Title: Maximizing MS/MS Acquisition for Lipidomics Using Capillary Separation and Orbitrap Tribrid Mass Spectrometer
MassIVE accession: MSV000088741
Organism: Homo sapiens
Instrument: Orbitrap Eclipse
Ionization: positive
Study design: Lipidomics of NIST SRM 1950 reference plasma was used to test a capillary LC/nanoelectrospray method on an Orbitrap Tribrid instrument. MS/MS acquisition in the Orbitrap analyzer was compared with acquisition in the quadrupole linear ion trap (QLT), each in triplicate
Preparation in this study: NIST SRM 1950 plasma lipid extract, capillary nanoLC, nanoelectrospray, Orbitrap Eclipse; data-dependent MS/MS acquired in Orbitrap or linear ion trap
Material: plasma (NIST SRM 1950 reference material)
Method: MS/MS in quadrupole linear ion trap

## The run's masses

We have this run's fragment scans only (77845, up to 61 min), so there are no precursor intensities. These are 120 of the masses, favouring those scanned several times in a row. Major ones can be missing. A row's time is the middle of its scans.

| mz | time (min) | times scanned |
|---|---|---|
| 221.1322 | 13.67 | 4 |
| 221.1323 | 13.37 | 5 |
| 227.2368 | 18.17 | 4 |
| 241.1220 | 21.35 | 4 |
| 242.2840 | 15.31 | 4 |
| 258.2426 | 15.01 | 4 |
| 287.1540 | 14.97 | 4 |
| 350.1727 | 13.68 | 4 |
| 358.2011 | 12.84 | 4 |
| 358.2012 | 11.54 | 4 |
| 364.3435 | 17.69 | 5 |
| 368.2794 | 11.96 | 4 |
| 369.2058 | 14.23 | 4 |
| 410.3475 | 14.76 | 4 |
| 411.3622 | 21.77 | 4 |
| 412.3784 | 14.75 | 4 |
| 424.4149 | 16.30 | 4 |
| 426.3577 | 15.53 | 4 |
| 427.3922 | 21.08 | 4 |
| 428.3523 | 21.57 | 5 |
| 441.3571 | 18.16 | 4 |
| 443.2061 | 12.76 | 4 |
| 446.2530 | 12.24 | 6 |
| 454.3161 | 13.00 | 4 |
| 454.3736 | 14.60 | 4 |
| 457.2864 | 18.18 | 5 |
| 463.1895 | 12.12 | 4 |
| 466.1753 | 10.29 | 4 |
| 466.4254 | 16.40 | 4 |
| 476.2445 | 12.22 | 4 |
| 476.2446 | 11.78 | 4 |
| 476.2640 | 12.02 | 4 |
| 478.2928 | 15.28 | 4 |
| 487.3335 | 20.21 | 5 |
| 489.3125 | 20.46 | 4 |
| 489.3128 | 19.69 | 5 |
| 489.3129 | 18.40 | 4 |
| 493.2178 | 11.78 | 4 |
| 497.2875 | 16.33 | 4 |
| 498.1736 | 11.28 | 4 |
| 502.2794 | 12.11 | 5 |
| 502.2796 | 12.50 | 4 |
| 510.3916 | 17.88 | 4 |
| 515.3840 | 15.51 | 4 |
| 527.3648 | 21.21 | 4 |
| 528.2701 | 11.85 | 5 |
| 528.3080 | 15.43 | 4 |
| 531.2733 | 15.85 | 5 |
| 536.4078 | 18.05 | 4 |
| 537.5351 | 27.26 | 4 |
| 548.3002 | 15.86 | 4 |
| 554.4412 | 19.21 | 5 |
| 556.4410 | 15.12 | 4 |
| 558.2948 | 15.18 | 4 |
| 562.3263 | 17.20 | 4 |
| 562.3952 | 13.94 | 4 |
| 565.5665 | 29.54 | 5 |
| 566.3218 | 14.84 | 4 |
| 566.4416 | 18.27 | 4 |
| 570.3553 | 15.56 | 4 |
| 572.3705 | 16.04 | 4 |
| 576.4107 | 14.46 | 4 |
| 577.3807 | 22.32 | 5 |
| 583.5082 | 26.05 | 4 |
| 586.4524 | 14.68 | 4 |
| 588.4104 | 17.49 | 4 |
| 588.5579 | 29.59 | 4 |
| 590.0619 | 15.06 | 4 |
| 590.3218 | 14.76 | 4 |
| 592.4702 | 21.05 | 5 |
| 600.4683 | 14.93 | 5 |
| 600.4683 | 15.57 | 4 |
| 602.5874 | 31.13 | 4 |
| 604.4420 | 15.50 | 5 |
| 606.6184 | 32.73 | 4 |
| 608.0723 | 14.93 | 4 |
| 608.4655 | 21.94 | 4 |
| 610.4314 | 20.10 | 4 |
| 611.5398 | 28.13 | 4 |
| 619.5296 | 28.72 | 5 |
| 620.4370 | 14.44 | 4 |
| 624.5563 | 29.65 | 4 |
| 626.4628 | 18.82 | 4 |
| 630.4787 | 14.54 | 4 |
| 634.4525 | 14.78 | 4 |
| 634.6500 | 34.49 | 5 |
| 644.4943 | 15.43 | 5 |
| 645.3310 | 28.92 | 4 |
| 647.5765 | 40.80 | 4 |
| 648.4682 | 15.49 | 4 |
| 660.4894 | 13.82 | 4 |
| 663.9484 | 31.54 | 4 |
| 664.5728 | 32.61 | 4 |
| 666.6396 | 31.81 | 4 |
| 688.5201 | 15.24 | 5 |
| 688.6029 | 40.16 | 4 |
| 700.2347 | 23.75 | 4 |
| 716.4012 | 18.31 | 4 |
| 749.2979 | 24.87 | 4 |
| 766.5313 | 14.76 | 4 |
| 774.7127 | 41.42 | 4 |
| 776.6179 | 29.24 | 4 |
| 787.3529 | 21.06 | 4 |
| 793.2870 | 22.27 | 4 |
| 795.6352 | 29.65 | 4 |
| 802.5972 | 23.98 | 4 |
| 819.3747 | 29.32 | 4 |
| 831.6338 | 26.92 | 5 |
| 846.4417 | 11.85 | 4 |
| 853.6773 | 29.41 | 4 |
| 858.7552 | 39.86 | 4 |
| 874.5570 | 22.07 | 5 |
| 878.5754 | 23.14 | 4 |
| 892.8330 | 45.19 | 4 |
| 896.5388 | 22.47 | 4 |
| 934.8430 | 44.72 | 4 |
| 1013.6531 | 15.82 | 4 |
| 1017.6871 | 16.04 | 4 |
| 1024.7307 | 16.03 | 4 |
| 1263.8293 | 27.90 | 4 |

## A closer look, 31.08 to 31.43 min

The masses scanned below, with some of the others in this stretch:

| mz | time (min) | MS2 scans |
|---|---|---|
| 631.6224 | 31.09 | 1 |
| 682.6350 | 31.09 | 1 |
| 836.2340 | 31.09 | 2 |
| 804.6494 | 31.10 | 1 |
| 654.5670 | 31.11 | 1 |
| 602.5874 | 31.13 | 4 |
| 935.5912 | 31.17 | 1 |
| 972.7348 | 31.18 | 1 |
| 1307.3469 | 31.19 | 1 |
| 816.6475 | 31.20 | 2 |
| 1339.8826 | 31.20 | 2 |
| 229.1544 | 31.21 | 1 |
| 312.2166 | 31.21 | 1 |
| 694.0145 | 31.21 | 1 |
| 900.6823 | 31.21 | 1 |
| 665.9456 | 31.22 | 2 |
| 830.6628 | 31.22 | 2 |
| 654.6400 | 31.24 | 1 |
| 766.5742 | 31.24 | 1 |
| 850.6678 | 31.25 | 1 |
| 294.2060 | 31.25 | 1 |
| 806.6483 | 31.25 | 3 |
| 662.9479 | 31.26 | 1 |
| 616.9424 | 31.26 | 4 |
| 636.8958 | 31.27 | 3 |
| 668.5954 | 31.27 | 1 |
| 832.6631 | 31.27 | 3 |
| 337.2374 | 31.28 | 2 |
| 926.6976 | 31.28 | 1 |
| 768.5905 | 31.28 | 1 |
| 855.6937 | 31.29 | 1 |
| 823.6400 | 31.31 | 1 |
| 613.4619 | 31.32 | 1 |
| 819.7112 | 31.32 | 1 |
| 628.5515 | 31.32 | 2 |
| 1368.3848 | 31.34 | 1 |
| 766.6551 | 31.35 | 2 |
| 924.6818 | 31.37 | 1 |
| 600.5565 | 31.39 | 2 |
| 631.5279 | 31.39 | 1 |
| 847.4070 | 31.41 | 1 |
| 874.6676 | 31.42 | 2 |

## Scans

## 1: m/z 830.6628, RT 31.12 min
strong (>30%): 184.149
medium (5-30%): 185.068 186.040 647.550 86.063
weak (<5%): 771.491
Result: Ion formula probably C47H93NO8P+. Much of the strong signal is not assigned to this ion.

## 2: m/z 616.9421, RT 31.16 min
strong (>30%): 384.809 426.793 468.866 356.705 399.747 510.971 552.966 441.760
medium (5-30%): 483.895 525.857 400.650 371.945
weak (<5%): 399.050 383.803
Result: Reads as inorganic or metal-containing ion.

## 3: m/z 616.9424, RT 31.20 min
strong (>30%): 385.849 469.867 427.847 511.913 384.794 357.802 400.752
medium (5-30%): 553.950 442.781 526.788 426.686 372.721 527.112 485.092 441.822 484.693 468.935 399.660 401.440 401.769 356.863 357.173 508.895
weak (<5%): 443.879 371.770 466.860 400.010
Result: Reads as inorganic or metal-containing ion.

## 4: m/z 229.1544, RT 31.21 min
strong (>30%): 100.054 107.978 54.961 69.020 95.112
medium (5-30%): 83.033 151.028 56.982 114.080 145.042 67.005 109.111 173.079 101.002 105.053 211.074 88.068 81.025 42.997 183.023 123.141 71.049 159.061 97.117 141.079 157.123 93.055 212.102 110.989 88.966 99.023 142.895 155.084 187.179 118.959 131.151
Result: Ion formula probably C11H21N2O3+. A better scan would help confirm this.

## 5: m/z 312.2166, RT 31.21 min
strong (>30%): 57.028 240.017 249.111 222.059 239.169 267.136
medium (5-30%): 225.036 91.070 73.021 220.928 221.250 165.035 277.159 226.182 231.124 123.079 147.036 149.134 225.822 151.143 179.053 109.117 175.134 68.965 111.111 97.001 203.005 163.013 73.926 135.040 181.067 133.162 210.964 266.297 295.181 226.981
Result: Ion formula probably C17H30NO4+. A better scan would help confirm this. Much of the strong signal is not assigned to this ion.

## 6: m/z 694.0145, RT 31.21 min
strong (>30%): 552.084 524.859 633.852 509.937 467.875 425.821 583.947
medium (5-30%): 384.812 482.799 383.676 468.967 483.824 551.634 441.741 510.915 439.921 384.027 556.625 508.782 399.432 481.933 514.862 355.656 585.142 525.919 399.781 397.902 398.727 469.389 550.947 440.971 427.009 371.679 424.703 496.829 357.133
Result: Reads as inorganic or metal-containing ion.

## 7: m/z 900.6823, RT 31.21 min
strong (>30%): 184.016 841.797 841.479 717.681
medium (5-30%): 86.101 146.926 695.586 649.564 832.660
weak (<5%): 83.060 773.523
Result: Ion formula C52H96NNaO7P+; adduct and structure open. A better scan would help confirm this.

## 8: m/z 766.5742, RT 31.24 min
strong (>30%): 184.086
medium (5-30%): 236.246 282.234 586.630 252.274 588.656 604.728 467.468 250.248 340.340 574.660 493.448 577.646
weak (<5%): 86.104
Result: Probably PC 36:3, C44H82NO8P, as [M+H-H2O]+.

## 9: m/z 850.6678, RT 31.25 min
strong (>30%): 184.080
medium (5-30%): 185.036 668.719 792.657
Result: Ion formula C50H93NO7P+; adduct and structure open. A better scan would help confirm this.

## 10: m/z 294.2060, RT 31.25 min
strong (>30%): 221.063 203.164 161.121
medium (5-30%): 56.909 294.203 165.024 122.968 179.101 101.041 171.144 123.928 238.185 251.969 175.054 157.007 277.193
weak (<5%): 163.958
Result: Ion formula probably C17H28NO3+. Much of the strong signal is not assigned to this ion.

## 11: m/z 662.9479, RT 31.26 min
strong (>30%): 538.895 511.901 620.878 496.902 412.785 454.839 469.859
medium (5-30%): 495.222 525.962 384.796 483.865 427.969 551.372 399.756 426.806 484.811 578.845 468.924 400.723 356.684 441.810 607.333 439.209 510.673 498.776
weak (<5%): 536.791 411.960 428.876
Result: Reads as inorganic or metal-containing ion.

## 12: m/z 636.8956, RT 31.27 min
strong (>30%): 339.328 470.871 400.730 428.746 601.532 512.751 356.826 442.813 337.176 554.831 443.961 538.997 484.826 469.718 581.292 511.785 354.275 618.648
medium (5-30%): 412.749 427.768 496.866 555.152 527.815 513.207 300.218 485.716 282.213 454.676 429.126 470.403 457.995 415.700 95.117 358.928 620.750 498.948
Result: Reads as inorganic or metal-containing ion.

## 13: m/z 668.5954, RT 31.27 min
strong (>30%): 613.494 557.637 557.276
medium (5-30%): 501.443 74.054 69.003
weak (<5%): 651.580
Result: Ion formula C42H79NNaO3+; adduct and structure open. Another ion of the same compound would help confirm this. Much of the strong signal is not assigned to this ion.

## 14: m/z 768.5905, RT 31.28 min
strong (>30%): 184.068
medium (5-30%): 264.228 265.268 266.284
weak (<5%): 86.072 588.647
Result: Ion formula C44H83NO7P+; adduct and structure open. Much of the strong signal is not assigned to this ion.

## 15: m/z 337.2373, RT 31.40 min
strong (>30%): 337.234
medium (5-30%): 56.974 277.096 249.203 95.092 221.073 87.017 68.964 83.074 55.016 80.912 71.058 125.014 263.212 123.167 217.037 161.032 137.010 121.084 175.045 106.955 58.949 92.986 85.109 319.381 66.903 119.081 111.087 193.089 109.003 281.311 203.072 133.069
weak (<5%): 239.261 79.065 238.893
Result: No confident formula. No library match.

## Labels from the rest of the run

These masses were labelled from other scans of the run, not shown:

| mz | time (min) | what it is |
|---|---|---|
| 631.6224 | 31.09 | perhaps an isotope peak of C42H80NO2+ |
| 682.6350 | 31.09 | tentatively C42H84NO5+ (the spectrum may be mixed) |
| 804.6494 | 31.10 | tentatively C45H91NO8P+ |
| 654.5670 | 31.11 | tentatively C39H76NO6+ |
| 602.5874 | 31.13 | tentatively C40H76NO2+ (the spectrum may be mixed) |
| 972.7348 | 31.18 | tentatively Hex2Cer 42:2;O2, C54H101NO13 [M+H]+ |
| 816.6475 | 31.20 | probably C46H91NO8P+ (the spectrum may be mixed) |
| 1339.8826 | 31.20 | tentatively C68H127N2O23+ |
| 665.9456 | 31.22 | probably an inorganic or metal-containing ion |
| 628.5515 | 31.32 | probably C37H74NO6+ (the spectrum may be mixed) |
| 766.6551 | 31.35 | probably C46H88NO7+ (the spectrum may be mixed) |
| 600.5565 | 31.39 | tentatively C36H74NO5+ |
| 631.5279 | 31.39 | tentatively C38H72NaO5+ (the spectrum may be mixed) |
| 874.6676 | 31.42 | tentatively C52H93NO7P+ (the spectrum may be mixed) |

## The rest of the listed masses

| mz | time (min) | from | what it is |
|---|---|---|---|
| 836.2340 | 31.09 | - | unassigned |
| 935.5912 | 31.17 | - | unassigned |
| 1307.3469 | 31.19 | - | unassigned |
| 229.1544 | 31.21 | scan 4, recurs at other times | tentatively C11H21N2O3+ (perhaps background, or a peak's tail) |
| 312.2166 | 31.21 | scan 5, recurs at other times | tentatively C17H30NO4+ (the spectrum may be mixed) (perhaps background, or a peak's tail) |
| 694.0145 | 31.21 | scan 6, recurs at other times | probably an inorganic or metal-containing ion (perhaps background, or a peak's tail) |
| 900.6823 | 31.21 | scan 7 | probably C52H96NNaO7P+ |
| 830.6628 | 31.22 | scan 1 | tentatively C47H93NO8P+ (the spectrum may be mixed) |
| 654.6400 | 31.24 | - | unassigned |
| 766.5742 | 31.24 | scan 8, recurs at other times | likely PC 36:3, C44H82NO8P [M+H-H2O]+ (perhaps background, or a peak's tail) |
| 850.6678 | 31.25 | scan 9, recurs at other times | probably C50H93NO7P+ (perhaps background, or a peak's tail) |
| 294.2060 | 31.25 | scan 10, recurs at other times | tentatively C17H28NO3+ (the spectrum may be mixed) (perhaps background, or a peak's tail) |
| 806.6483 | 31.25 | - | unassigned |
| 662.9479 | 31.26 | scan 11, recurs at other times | probably an inorganic or metal-containing ion (perhaps background, or a peak's tail) |
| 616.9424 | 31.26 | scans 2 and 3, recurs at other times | probably an inorganic or metal-containing ion (perhaps background, or a peak's tail) |
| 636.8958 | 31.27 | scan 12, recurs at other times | probably an inorganic or metal-containing ion (perhaps background, or a peak's tail) |
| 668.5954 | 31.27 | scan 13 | probably C42H79NNaO3+ (the spectrum may be mixed) |
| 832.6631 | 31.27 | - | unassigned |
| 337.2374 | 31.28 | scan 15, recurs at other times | unassigned (perhaps background, or a peak's tail) |
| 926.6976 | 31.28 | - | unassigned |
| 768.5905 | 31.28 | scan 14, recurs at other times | probably C44H83NO7P+ (the spectrum may be mixed) (perhaps background, or a peak's tail) |
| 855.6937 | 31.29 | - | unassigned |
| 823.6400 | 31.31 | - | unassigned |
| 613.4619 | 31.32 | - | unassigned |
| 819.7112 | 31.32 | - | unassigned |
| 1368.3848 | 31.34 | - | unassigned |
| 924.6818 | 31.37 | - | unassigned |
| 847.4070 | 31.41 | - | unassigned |